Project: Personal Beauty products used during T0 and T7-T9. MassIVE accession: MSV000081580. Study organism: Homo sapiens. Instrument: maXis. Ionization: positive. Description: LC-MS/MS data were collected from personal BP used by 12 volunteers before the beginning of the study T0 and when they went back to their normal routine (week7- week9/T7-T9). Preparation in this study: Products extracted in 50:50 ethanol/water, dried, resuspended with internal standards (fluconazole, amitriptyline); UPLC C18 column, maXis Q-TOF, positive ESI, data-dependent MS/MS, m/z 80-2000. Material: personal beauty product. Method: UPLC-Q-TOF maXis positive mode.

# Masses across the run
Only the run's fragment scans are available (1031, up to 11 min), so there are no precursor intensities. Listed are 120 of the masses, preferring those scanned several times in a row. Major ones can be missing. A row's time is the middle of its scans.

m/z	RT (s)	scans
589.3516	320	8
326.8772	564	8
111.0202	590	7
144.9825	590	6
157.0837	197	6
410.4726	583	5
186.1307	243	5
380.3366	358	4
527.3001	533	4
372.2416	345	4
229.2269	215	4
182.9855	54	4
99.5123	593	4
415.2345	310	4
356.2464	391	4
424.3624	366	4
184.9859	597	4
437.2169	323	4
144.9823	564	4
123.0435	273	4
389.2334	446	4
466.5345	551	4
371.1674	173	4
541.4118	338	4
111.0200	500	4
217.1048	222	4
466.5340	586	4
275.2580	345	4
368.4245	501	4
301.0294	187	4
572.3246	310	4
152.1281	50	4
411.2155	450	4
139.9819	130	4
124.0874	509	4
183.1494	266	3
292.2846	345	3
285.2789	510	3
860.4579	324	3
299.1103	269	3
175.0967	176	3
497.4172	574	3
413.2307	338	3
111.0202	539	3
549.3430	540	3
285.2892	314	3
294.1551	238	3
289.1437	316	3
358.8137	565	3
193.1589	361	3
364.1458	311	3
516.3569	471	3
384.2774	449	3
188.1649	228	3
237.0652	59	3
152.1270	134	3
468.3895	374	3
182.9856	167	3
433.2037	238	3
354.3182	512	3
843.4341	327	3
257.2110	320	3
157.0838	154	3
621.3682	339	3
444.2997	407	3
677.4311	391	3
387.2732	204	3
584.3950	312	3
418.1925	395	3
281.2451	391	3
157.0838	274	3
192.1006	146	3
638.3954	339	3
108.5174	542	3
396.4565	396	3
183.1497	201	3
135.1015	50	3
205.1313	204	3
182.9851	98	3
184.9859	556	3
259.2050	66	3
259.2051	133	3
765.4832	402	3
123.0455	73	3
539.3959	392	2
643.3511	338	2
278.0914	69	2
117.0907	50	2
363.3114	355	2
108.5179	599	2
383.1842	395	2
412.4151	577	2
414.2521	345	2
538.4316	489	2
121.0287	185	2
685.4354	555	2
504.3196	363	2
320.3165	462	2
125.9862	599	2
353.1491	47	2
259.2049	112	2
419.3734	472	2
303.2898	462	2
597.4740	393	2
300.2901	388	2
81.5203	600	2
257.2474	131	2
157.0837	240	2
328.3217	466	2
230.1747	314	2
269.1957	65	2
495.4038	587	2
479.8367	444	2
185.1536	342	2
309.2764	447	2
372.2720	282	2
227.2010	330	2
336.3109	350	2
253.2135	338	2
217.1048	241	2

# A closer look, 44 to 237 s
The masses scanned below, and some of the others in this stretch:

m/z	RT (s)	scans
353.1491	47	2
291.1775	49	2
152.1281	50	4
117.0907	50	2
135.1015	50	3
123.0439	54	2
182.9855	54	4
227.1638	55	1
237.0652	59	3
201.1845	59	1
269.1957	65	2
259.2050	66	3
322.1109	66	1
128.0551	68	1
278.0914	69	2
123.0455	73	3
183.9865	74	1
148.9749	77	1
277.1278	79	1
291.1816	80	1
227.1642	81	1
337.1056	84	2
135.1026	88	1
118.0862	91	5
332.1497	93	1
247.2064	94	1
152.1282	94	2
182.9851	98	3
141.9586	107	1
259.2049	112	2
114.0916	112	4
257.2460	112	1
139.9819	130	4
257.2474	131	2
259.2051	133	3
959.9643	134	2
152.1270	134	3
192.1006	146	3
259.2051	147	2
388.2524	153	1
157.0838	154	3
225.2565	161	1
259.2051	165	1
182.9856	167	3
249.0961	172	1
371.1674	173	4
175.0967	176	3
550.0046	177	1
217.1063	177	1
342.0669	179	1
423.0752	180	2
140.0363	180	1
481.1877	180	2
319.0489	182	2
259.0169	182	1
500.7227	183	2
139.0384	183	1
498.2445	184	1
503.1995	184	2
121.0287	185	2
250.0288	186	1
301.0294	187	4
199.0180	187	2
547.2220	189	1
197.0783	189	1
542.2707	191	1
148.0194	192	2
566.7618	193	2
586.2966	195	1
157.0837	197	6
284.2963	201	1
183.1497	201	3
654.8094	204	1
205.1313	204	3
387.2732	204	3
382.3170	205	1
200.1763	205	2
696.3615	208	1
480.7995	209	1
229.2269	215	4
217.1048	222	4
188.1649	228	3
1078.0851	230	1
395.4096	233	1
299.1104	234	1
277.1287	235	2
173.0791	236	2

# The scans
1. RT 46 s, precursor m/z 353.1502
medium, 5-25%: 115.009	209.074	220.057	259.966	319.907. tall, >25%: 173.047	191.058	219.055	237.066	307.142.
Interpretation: Ion formula probably C20H21N2O4+.
Peak assignments:
  237.066 = C14H9N2O2+
  307.142 = C19H19N2O2+ (CH2O2 lost)

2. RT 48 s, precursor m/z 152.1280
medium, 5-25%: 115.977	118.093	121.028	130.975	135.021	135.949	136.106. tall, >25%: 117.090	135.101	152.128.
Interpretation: C6H18NO3+; most likely C6H14O3 as [M+NH4]+. No structure assigned.
Structure candidates for C6H14O3 [M+NH4]+, most likely first:
  1,1'-oxydi-2-propanol, CC(O)COCC(C)O: 17%
  poly(propylene glycol) macromolecule, CC(O)COC(C)CO: 12%
  3-(3-hydroxypropoxy)propan-1-ol, OCCCOCCCO: 7%
  none of these: 64%
Peak assignments:
  117.090 = C6H13O2+ (H2O + NH3 lost)
  135.101 = C6H15O3+ (NH3 lost)
  152.128 = C6H18NO3+ (precursor)

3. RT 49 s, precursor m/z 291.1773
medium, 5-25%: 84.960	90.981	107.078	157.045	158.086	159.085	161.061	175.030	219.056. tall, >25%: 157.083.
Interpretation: Comes out with scan 2, and together they fit one molecule, C6H14O3, as [M+NH4]+ there and [2M+Na]+ here. So this ion is probably C12H28NaO6+.
Peak assignments:
  157.083 = C6H14NaO3+

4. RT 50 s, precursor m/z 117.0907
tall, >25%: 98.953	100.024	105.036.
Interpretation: Ion formula probably C6H13O2+. A better scan would help confirm this. Some main peaks are unassigned, so the spectrum may be mixed.

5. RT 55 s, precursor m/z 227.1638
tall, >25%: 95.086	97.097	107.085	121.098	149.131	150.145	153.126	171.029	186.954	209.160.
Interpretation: Small ions: 107.085 C8H11+, 95.086 C7H11+. No formula scored well. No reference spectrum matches.

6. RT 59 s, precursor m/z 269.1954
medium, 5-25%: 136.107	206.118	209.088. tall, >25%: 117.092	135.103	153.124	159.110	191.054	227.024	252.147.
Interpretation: Ion formula probably C12H29O6+. A better scan would help confirm this. Some main peaks are unassigned, so the spectrum may be mixed.

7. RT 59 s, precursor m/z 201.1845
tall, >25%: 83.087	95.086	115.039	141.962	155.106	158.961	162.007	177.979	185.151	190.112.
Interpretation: No formula scored well. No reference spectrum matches.

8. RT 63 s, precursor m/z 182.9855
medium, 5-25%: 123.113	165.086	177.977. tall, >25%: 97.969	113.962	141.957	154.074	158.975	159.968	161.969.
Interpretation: Likely inorganic or metal-containing ion. A better scan would help confirm this.

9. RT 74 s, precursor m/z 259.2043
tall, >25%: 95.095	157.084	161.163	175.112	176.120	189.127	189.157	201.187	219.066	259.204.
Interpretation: Ion formula C18H27O+; adduct and structure open. A better scan would help confirm this. Some main peaks are unassigned, so the spectrum may be mixed.

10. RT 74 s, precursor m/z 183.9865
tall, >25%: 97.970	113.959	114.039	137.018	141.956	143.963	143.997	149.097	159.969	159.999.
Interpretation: No formula scored well. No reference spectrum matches.

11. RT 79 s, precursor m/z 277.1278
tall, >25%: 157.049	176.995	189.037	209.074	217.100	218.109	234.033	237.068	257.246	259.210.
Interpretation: Ion formula C12H21O7+; adduct and structure open. A better scan would help confirm this. Some main peaks are unassigned, so the spectrum may be mixed.

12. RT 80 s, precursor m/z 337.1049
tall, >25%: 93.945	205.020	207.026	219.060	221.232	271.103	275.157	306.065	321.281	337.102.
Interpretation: Ion formula C18H18NaO5+; adduct and structure open. This ion alone may not settle the call. Some main peaks are unassigned, so the spectrum may be mixed.

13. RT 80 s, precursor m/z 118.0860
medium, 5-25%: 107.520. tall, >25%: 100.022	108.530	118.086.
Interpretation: Ion formula probably C5H12NO2+. A better scan would help confirm this.

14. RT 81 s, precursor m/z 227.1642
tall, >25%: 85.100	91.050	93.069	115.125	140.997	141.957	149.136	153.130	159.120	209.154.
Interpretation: Ion formula probably C13H23O3+. Some main peaks are unassigned, so the spectrum may be mixed.

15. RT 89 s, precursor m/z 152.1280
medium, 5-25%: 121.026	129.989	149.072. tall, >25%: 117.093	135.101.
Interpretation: Ion formula probably C6H18NO3+.
Peak assignments:
  135.101 = C6H15O3+ (NH3 lost)

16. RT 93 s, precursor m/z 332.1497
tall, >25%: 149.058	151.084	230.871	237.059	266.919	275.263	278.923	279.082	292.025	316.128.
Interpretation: Ion formula probably C18H22NO5+. This ion alone may not settle the call.

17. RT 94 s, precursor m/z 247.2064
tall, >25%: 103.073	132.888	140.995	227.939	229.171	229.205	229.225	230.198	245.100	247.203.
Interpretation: Ion formula probably C17H27O+. A better scan would help confirm this. Some main peaks are unassigned, so the spectrum may be mixed.

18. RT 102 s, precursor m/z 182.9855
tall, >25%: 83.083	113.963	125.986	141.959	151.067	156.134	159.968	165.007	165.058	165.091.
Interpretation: Likely inorganic or metal-containing ion. A better scan would help confirm this.

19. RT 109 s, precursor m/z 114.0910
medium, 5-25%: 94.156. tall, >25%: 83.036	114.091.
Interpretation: Ion formula probably C6H12NO+. A better scan would help confirm this.

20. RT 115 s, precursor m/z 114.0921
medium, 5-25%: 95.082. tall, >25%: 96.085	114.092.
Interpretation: Ion formula C6H12NO+; adduct and structure open. A better scan would help confirm this.

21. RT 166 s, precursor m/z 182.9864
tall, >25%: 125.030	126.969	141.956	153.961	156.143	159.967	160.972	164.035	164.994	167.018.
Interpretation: Likely inorganic or metal-containing ion. A better scan would help confirm this.

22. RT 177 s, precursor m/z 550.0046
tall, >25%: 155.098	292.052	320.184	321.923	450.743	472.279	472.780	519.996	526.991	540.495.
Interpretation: Neutral losses: CH2O to 519.996. No formula scored well. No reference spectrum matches.

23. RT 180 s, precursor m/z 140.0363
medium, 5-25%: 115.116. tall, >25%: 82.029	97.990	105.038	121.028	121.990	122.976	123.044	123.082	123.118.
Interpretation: Neutral losses: C3H6 to 97.990. No formula scored well. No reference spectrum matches.

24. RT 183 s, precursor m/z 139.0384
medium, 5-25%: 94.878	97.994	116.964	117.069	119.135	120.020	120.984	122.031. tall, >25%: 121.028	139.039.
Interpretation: Ion formula probably C7H7O3+.
Structure candidates for C7H6O3 [M+H]+, most likely first:
  Salicylic acid, O=C(O)c1ccccc1O: 30%
  none of these: 70%
Peak assignments:
  121.028 = C7H5O2+ (H2O lost)
  139.039 = C7H7O3+ (precursor)

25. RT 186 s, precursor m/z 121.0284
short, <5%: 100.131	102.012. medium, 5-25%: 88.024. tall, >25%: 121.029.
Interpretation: Ion formula probably C7H5O2+. This ion alone may not settle the call.

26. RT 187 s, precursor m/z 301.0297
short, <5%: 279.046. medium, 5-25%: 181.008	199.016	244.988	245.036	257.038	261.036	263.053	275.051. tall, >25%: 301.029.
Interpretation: Neutral losses: CO2 to 257.038. No formula scored well. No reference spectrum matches.

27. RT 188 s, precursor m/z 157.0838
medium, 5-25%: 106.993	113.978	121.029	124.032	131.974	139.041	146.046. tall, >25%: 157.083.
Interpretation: Ion formula C6H14NaO3+; adduct and structure open. This ion alone may not settle the call.

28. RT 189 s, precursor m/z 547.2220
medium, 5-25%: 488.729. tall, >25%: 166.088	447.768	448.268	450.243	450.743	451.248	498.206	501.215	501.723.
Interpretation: Neutral losses: CH2O2 to 501.215. No formula scored well. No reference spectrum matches.

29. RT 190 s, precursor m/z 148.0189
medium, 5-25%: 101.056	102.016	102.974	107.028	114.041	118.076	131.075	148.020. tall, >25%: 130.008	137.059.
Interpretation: Neutral losses: H2O to 130.008. Tentative formulas, best first: C3H6N3O2S+, score 0.15. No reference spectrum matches.

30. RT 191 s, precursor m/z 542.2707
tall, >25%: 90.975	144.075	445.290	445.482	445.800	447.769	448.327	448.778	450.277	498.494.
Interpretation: Ion formula probably C25H40N3O10+. The call may need more than this one scan. Some main peaks are unassigned, so the spectrum may be mixed.

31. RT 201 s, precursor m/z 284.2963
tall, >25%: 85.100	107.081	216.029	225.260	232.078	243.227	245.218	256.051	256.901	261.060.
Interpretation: Ion formula probably C18H38NO+. A better scan would help confirm this. Some main peaks are unassigned, so the spectrum may be mixed.

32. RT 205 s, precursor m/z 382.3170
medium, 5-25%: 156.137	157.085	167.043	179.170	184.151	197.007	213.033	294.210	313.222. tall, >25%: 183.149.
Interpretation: Ion formula C20H40N5O2+; adduct and structure open. This ion alone may not settle the call.
Peak assignments:
  156.137 = C9H18NO+
  183.149 = C10H19N2O+

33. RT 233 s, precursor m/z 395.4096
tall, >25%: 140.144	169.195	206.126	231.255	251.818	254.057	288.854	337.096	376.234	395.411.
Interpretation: Small ions: 169.195 C12H25+, 140.144 C9H18N+. No formula scored well. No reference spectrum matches.

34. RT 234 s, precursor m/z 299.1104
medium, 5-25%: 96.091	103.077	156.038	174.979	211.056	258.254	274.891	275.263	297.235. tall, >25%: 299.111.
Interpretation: [M+Na]+ of C12H20O7: Triethyl citrate, CCOC(=O)CC(O)(CC(=O)OCC)C(=O)OCC, or an isomer much like it.

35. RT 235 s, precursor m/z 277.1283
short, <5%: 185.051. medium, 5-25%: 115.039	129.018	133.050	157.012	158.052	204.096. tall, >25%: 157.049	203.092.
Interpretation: Appears at about the same time as scan 34, and the two masses fit one molecule, C12H20O7, as [M+Na]+ there and [M+H]+ here. So this ion is probably C12H21O7+.
Peak assignments:
  115.039 = C5H7O3+
  129.018 = C5H5O4+
  133.050 = C5H9O4+
  157.049 = C7H9O4+
  203.092 = C9H15O5+ (C3H6O2 lost)

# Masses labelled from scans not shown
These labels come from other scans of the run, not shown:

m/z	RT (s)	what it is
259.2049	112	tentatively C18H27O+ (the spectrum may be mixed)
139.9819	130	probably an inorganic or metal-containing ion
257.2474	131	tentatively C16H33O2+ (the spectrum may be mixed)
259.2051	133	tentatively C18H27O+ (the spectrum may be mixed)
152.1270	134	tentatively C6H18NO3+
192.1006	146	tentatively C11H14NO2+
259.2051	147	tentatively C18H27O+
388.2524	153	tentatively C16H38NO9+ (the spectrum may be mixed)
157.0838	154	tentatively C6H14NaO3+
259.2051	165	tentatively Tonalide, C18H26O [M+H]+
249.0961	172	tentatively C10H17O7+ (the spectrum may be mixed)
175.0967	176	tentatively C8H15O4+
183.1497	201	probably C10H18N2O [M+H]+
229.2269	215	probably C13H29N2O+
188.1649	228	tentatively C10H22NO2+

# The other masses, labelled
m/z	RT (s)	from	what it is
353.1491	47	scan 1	tentatively C20H21N2O4+
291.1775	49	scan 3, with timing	probably [2M+Na]+ of the molecule that gives 152.1281 (C6H14O3)
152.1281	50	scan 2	probably C6H14O3 [M+NH4]+
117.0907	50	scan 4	tentatively C6H13O2+ (the spectrum may be mixed)
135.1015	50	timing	probably [M+H]+ of the molecule that gives 152.1281 (C6H14O3)
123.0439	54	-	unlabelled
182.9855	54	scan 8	probably an inorganic or metal-containing ion
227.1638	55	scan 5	unlabelled
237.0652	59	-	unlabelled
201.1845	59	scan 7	unlabelled
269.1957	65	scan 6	tentatively C12H29O6+ (the spectrum may be mixed)
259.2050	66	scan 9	probably C18H27O+ (the spectrum may be mixed)
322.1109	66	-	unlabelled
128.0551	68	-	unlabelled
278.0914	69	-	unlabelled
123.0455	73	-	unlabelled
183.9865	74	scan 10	unlabelled
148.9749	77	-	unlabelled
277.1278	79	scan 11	probably C12H21O7+ (the spectrum may be mixed)
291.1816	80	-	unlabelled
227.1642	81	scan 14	tentatively C13H23O3+ (the spectrum may be mixed)
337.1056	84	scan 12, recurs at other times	probably C18H18NaO5+ (the spectrum may be mixed) (perhaps background, or a peak's tail)
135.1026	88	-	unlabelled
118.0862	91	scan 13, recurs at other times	tentatively C5H12NO2+ (perhaps background, or a peak's tail)
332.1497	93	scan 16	tentatively C18H22NO5+
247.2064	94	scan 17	tentatively C17H27O+ (the spectrum may be mixed)
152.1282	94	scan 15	tentatively C6H18NO3+
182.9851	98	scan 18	probably an inorganic or metal-containing ion
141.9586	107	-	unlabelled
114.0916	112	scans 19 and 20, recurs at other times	tentatively C6H12NO+ (perhaps background, or a peak's tail)
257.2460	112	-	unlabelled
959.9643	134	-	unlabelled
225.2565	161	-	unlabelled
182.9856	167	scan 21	probably an inorganic or metal-containing ion
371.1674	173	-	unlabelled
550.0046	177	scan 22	unlabelled
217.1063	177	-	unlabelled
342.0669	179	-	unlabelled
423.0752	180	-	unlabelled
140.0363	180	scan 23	unlabelled
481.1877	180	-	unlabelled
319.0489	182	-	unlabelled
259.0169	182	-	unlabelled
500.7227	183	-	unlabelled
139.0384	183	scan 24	tentatively C7H7O3+
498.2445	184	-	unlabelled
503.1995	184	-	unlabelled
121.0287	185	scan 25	tentatively C7H5O2+
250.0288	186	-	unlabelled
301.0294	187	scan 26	unlabelled
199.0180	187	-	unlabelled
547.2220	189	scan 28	unlabelled
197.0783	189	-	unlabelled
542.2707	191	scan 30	tentatively C25H40N3O10+ (the spectrum may be mixed)
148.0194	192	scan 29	unlabelled
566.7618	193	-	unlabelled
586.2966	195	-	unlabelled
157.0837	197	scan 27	probably C6H14NaO3+
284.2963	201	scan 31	tentatively C18H38NO+ (the spectrum may be mixed)
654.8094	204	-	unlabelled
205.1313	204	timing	probably [M+Na]+ of the molecule that gives 183.1497 (C10H18N2O)
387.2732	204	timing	probably [2M+Na]+ of the molecule that gives 183.1497 (C10H18N2O)
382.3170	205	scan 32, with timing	probably [2M+NH4]+ of the molecule that gives 183.1497 (C10H18N2O)
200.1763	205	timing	probably [M+NH4]+ of the molecule that gives 183.1497 (C10H18N2O)
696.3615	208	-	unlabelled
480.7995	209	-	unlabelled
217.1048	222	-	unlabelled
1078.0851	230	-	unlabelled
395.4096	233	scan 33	unlabelled
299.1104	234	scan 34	likely Triethyl citrate or an isomer, C12H20O7 [M+Na]+, usually a lab contaminant
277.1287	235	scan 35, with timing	probably [M+H]+ of the molecule that gives 299.1104 (likely Triethyl citrate or an isomer), usually a lab contaminant
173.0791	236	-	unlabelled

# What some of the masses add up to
- At 50 s, 3 masses probably come from one molecule, C6H14O3: 152.1281 [M+NH4]+, 135.1015 [M+H]+ and 291.1775 [2M+Na]+.
- At 201 s, 5 masses probably come from one molecule, C10H18N2O: 183.1497 [M+H]+, 205.1313 [M+Na]+, 200.1763 [M+NH4]+, 387.2732 [2M+Na]+ and 382.3170 [2M+NH4]+.
- At 234 s, 2 masses probably come from one molecule, likely Triethyl citrate or an isomer (C12H20O7), usually a lab contaminant: 299.1104 [M+Na]+ and 277.1287 [M+H]+.